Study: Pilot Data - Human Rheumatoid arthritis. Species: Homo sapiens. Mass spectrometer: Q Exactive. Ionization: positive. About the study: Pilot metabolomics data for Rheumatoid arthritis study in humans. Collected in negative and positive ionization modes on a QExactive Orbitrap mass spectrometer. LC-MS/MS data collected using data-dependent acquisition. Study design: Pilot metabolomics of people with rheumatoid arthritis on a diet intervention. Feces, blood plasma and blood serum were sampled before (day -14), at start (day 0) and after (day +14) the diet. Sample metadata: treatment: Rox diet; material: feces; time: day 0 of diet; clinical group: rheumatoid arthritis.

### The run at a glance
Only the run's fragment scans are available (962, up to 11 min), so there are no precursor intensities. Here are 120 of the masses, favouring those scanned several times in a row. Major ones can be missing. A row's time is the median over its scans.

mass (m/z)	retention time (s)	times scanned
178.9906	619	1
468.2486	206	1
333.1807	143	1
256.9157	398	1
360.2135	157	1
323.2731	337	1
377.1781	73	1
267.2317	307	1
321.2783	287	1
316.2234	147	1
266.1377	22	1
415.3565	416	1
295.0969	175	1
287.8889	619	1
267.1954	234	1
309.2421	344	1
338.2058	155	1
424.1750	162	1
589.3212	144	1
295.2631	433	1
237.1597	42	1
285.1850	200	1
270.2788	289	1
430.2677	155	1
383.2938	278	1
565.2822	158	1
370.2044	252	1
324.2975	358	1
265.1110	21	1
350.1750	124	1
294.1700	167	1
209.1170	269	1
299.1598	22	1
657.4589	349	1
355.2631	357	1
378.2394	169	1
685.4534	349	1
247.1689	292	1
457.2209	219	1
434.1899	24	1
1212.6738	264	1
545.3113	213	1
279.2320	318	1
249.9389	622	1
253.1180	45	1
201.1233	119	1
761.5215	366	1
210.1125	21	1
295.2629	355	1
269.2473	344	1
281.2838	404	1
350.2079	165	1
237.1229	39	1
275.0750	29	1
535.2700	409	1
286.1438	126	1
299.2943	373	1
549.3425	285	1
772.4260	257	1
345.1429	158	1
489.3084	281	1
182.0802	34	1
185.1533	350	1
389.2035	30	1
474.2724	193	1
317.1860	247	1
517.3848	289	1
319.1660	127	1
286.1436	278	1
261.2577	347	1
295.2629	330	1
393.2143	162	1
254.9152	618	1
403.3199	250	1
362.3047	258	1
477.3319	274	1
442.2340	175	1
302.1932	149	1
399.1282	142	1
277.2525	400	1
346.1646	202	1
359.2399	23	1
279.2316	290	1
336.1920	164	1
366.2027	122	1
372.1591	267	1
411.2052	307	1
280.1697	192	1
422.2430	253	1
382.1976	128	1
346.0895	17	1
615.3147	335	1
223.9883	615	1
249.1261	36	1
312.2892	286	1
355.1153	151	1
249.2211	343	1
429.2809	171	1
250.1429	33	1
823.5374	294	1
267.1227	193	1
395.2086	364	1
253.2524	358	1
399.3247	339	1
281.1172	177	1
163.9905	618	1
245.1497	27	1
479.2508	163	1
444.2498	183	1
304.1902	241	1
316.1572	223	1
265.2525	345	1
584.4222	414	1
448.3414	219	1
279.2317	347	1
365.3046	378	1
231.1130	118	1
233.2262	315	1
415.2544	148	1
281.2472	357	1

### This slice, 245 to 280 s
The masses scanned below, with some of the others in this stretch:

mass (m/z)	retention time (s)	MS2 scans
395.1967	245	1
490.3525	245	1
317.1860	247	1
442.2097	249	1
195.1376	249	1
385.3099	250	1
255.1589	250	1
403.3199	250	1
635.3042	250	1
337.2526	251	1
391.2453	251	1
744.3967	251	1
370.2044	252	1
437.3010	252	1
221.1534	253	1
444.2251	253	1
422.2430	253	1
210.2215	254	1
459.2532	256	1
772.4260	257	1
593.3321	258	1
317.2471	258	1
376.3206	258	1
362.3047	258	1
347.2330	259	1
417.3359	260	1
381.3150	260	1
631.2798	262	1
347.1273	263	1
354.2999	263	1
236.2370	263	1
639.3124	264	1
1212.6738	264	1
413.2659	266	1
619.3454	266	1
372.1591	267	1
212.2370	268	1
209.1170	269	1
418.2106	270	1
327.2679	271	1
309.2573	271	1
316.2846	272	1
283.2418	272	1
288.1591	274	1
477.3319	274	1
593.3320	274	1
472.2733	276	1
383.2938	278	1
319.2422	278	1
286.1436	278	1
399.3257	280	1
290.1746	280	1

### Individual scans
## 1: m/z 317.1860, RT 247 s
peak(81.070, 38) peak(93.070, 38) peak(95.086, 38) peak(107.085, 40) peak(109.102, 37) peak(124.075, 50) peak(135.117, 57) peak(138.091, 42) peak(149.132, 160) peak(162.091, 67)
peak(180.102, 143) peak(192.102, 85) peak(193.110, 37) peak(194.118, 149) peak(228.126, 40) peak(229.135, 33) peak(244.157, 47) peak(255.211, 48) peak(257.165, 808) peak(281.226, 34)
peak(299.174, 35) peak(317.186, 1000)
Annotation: Fragment formulas: 257.165 C16H21N2O+, 194.118 C11H16NO2+, 192.102 C11H14NO2+, 180.102 C10H14NO2+, 162.091 C10H12NO+, 149.132 C11H17+. Ion C18H25N2O3+, likely [M+H]+ of C18H24N2O3; structure open.

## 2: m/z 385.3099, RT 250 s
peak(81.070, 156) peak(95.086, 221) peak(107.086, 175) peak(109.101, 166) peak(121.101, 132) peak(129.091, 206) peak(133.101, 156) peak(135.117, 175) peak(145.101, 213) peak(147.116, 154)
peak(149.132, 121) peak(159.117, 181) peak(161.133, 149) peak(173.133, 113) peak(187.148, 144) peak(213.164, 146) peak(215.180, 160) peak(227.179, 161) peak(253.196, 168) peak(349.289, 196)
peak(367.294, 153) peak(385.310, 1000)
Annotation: Assigned ions: 159.117 C12H15+, 145.101 C11H13+, 129.091 C7H13O2+, 95.086 C7H11+. Level 3: related to the [M+H-H2O]+ ion of 24-oxocholesterol (LMST01010133), CC(C)C(=O)CCC(C)C1CCC2C3CC=C4CC(O)CCC4(C)C3CCC12C, with +O -CH2 (+1.9793 Da). Ion formula C26H41O2+. The link is tentative.

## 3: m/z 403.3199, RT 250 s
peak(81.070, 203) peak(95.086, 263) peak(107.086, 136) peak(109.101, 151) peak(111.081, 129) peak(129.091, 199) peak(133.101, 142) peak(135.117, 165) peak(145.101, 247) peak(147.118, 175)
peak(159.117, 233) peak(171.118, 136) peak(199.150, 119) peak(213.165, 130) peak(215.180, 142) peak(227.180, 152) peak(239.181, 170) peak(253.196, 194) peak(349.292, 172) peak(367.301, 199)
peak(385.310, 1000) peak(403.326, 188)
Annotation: Fragments: 385.310 C26H41O2+, 367.301 C26H39O+, 159.117 C12H15+, 145.101 C11H13+, 95.086 C7H11+, 81.070 C6H9+. Ion formula C26H43O3+; adduct and structure open. Class: Steroids and steroid derivatives.

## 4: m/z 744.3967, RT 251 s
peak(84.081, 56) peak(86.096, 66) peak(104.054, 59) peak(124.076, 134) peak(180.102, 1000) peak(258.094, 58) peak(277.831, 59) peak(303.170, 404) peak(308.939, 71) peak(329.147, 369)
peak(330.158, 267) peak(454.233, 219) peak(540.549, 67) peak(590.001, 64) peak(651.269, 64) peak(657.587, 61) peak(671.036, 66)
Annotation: Low-mass fragments fit 124.076 C7H10NO+, 86.096 C5H12N+, 84.081 C5H10N+. No formula scored well. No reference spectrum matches.

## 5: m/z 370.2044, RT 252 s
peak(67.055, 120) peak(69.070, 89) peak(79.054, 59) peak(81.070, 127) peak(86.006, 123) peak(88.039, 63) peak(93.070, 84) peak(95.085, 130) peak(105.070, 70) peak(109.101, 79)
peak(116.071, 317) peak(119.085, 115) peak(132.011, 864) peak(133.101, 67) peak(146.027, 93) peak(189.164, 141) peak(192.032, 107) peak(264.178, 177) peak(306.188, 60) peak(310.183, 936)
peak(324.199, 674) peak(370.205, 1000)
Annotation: Ion C19H32NO4S+, likely [M+H]+ of C19H31NO4S; structure open. Class: Carboxylic acids and derivatives.

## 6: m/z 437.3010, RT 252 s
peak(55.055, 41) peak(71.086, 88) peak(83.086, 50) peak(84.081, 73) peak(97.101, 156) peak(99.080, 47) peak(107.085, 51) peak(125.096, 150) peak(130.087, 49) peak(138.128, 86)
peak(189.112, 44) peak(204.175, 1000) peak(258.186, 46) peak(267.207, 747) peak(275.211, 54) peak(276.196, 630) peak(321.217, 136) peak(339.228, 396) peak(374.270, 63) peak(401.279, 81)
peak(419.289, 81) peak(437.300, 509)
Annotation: Ion formula probably C24H41N2O5+.

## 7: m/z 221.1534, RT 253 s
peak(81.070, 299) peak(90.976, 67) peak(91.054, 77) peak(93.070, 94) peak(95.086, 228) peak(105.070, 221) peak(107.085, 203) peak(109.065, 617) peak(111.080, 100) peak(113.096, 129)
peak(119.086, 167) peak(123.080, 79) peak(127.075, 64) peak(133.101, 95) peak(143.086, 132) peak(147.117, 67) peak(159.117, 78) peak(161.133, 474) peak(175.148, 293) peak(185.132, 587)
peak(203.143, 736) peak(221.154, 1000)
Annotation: Assigned ions: 203.143 C14H19O+, 109.065 C7H9O+. Ion formula C14H21O2+; adduct and structure open.

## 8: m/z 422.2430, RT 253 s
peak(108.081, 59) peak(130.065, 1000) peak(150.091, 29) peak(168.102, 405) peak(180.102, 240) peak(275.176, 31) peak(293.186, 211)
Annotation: Peaks explained: 293.186 C16H25N2O3+, 180.102 C10H14NO2+, 168.102 C9H14NO2+, 130.065 C9H8N+, 108.081 C7H10N+. Ion C25H32N3O3+, likely [M+H]+ of C25H31N3O3; structure open.

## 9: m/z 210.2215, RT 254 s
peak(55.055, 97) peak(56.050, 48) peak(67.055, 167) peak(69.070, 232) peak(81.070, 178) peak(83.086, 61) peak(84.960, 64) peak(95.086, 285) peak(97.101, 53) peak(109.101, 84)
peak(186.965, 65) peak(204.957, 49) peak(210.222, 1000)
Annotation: Fragments: 95.086 C7H11+, 69.070 C5H9+. Ion formula C14H28N+; adduct and structure open.

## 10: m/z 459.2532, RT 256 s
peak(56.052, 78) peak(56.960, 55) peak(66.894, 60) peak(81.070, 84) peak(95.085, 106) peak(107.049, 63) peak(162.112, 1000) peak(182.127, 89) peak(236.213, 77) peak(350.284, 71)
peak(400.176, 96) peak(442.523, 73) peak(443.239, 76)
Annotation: Low-mass fragments fit 162.112 C7H16NO3+, 107.049 C7H7O+, 95.085 C7H11+, 81.070 C6H9+. No formula scored well. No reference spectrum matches.

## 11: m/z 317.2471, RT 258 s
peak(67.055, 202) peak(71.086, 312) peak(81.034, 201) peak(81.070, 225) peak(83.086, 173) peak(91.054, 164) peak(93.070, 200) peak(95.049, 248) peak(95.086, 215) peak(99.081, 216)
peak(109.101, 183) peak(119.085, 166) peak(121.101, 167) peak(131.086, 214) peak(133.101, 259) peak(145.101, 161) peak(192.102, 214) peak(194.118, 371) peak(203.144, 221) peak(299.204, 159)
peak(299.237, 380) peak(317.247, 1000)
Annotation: Ion formula C21H33O2+; adduct and structure open.

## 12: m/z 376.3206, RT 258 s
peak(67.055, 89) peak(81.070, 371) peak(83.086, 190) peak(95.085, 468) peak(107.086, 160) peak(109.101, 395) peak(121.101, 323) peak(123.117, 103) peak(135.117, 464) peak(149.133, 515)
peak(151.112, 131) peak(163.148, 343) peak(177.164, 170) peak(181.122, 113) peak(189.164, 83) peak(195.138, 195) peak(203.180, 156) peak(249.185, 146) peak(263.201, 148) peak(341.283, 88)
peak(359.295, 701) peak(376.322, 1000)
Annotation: Peaks explained: 359.295 C24H39O2+, 149.133 C11H17+, 135.117 C10H15+, 109.101 C8H13+, 95.085 C7H11+, 81.070 C6H9+. Ion formula C24H42NO2+; adduct and structure open. Class: Steroids and steroid derivatives.

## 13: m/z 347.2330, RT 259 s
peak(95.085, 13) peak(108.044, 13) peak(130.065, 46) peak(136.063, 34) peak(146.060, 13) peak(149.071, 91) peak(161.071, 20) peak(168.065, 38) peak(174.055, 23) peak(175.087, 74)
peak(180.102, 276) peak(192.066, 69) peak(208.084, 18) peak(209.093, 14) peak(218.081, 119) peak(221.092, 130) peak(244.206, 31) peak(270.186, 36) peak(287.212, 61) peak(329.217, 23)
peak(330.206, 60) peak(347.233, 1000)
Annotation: Assigned ions: 221.092 C11H13N2O3+, 180.102 C10H14NO2+. Ion C20H31N2O3+, likely [M+H]+ of C20H30N2O3; structure open.

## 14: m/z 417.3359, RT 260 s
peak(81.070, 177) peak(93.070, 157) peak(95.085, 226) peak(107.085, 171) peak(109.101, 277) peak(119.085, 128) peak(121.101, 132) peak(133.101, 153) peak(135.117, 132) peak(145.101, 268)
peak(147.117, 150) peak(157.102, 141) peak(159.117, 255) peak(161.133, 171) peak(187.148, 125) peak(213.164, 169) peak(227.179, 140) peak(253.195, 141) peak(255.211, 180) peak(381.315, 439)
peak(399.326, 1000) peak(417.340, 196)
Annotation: Ion formula C27H45O3+; adduct and structure open. Class: Steroids and steroid derivatives.

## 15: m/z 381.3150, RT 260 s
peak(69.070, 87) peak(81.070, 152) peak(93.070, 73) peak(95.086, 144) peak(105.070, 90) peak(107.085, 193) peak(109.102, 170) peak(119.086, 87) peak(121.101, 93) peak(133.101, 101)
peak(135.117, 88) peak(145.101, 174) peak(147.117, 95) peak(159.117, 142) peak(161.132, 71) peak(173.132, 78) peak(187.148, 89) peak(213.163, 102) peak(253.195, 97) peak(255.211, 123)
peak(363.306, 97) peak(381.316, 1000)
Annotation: Peaks explained: 145.101 C11H13+, 107.085 C8H11+. Ion formula C27H41O+; adduct and structure open. Class: Steroids and steroid derivatives. May be an in-source fragment.

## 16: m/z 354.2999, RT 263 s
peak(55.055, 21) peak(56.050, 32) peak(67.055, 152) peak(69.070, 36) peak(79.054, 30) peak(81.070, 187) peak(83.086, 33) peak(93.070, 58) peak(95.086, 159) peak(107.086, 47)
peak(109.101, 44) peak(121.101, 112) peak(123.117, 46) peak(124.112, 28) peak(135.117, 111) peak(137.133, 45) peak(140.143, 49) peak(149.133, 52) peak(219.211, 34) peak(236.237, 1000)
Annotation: Fragments: 236.237 C16H30N+, 95.086 C7H11+, 81.070 C6H9+. Ion C21H40NO3+, likely [M+H]+ of C21H39NO3; structure open.

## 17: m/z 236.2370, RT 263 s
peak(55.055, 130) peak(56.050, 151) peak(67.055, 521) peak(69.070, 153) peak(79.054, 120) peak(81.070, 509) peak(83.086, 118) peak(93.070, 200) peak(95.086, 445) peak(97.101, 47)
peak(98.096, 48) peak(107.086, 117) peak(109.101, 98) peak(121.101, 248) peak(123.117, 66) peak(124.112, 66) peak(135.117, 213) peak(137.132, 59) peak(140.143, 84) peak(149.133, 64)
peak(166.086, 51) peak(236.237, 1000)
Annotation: Assigned product ions: 95.086 C7H11+, 81.070 C6H9+, 67.055 C5H7+. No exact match. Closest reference: FA 16:1 ([M+H-H2O]+ 237.2213), shifted by -0.9840 (+HN -O). Ion formula C16H30N+. Most simply O replaced by NH (such as acid to amide), position undetermined. The link is tentative.

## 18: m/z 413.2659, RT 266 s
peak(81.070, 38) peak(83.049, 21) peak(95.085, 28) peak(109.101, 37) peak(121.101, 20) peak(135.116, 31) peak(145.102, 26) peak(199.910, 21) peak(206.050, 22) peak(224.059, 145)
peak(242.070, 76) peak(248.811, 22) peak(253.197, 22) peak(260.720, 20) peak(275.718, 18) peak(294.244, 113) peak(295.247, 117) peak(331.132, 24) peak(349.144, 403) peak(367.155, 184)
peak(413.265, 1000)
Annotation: Ion formula probably C24H38NaO4+. This ion alone may not settle the call.

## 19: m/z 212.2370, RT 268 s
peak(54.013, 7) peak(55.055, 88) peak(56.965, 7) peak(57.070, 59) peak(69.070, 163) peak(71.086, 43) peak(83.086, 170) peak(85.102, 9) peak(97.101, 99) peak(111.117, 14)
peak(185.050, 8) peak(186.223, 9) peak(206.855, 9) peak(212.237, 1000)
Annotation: Assigned product ions: 97.101 C7H13+, 83.086 C6H11+, 71.086 C5H11+, 69.070 C5H9+, 57.070 C4H9+, 55.055 C4H7+. Ion formula C14H30N+; adduct and structure open.

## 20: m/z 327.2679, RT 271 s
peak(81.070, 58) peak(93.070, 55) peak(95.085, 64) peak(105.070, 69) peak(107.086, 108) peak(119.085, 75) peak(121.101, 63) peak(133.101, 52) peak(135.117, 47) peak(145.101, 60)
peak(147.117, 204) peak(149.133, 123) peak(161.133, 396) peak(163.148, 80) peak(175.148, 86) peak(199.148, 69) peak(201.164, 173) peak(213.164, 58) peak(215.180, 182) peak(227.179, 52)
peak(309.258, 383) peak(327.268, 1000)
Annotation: Fragments: 309.258 C23H33+, 161.133 C12H17+. Ion formula C23H35O+; adduct and structure open. Class: Steroids and steroid derivatives.

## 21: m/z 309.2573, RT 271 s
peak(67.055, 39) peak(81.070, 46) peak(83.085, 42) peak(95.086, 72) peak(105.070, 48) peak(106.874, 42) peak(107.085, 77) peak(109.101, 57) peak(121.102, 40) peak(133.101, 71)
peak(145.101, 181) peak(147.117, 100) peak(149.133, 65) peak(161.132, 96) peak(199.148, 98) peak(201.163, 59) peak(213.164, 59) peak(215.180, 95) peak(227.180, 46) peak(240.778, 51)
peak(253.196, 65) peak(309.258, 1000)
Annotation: Ion formula C23H33+; adduct and structure open. This ion alone may not settle the call.

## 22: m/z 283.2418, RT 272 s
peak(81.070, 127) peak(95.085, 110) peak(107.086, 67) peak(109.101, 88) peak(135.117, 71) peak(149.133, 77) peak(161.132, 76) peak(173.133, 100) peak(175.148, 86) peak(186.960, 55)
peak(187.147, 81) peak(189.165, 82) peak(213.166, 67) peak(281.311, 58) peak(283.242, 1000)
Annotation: Fragment formulas: 95.085 C7H11+, 81.070 C6H9+. Ion formula C21H31+; adduct and structure open.
Ranked candidates: 14% Allylestrenol, C=CCC1(O)CCC2C3CCC4=CCCCC4C3CCC21C as [M+H-H2O]+; 7% CC1C=C2CC(O)CCC2(C)C2CCC3(C)C(CCC3(C)O)C12 as [M+H-2H2O]+; 6% CC=C1CCC2C3C(O)CC4CC(O)CCC4(C)C3CCC12C as [M+H-2H2O]+; 6% C=CC1CCC2C3CCC4=CCC=CC4(C)C3CCC12C as [M+H]+; 4% CCC1C=C2CC(O)CCC2(C)C2CCC3(C)C(O)CCC3C12 as [M+H-2H2O]+; 63% other

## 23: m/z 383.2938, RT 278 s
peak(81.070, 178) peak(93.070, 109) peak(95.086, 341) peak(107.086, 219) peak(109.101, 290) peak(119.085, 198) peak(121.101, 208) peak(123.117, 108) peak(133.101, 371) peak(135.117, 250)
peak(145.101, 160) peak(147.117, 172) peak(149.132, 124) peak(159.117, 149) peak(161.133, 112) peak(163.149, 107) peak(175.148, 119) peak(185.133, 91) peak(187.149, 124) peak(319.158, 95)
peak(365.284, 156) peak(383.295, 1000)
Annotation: Peaks explained: 135.117 C10H15+, 133.101 C10H13+, 109.101 C8H13+, 95.086 C7H11+. Ion formula C26H39O2+; adduct and structure open. Class: Steroids and steroid derivatives.

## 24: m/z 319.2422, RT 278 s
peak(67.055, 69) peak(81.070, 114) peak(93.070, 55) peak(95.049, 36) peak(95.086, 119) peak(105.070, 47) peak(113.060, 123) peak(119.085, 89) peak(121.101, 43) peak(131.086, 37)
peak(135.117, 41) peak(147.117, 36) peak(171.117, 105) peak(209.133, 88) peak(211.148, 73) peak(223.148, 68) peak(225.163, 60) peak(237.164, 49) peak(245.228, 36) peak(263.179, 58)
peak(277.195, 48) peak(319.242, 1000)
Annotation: Neutral losses: C3H6 to 277.195, C4H8 to 263.179. Ion formula probably C24H31+. This ion alone may not settle the call.

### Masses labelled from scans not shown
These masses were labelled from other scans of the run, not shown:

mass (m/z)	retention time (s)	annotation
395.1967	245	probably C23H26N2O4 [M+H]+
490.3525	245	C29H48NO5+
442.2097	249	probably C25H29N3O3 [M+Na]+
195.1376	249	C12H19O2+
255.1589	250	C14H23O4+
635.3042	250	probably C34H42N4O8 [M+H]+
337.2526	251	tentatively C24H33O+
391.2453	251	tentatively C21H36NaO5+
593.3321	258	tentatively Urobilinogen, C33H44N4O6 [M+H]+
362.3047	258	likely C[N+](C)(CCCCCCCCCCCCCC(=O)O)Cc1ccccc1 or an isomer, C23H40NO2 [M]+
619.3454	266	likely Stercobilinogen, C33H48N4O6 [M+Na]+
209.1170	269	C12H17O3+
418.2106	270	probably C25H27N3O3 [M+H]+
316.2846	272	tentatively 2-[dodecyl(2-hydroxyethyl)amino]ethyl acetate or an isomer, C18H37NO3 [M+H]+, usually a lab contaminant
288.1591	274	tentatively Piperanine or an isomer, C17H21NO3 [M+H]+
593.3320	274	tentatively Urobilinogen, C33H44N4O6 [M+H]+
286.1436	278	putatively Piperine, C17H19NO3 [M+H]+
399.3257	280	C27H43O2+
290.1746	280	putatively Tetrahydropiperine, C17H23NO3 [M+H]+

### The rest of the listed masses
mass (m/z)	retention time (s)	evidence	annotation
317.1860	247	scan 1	probably C18H24N2O3 [M+H]+
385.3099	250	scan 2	C26H41O2+
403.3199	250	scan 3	C26H43O3+
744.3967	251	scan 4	not assigned
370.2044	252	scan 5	probably C19H31NO4S [M+H]+
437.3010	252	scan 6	tentatively C24H41N2O5+
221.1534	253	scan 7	C14H21O2+
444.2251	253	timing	probably [M+Na]+ of the molecule that gives 422.2430 (C25H31N3O3)
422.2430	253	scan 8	probably C25H31N3O3 [M+H]+
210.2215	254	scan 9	C14H28N+
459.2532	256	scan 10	not assigned
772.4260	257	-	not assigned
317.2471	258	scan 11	C21H33O2+
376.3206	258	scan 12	C24H42NO2+
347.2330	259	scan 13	probably C20H30N2O3 [M+H]+
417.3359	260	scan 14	C27H45O3+
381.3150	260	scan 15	C27H41O+
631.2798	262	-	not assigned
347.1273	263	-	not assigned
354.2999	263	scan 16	probably C21H39NO3 [M+H]+
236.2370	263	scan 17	C16H30N+
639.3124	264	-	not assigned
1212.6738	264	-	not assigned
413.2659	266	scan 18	tentatively C24H38NaO4+
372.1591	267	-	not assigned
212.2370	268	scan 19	C14H30N+
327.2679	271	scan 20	C23H35O+
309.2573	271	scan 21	probably C23H33+
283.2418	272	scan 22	C21H31+
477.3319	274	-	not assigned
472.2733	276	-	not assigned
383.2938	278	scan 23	C26H39O2+
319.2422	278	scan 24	tentatively C24H31+

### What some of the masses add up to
- At 253 s, 2 masses probably come from one molecule, C25H31N3O3: 422.2430 [M+H]+ and 444.2251 [M+Na]+.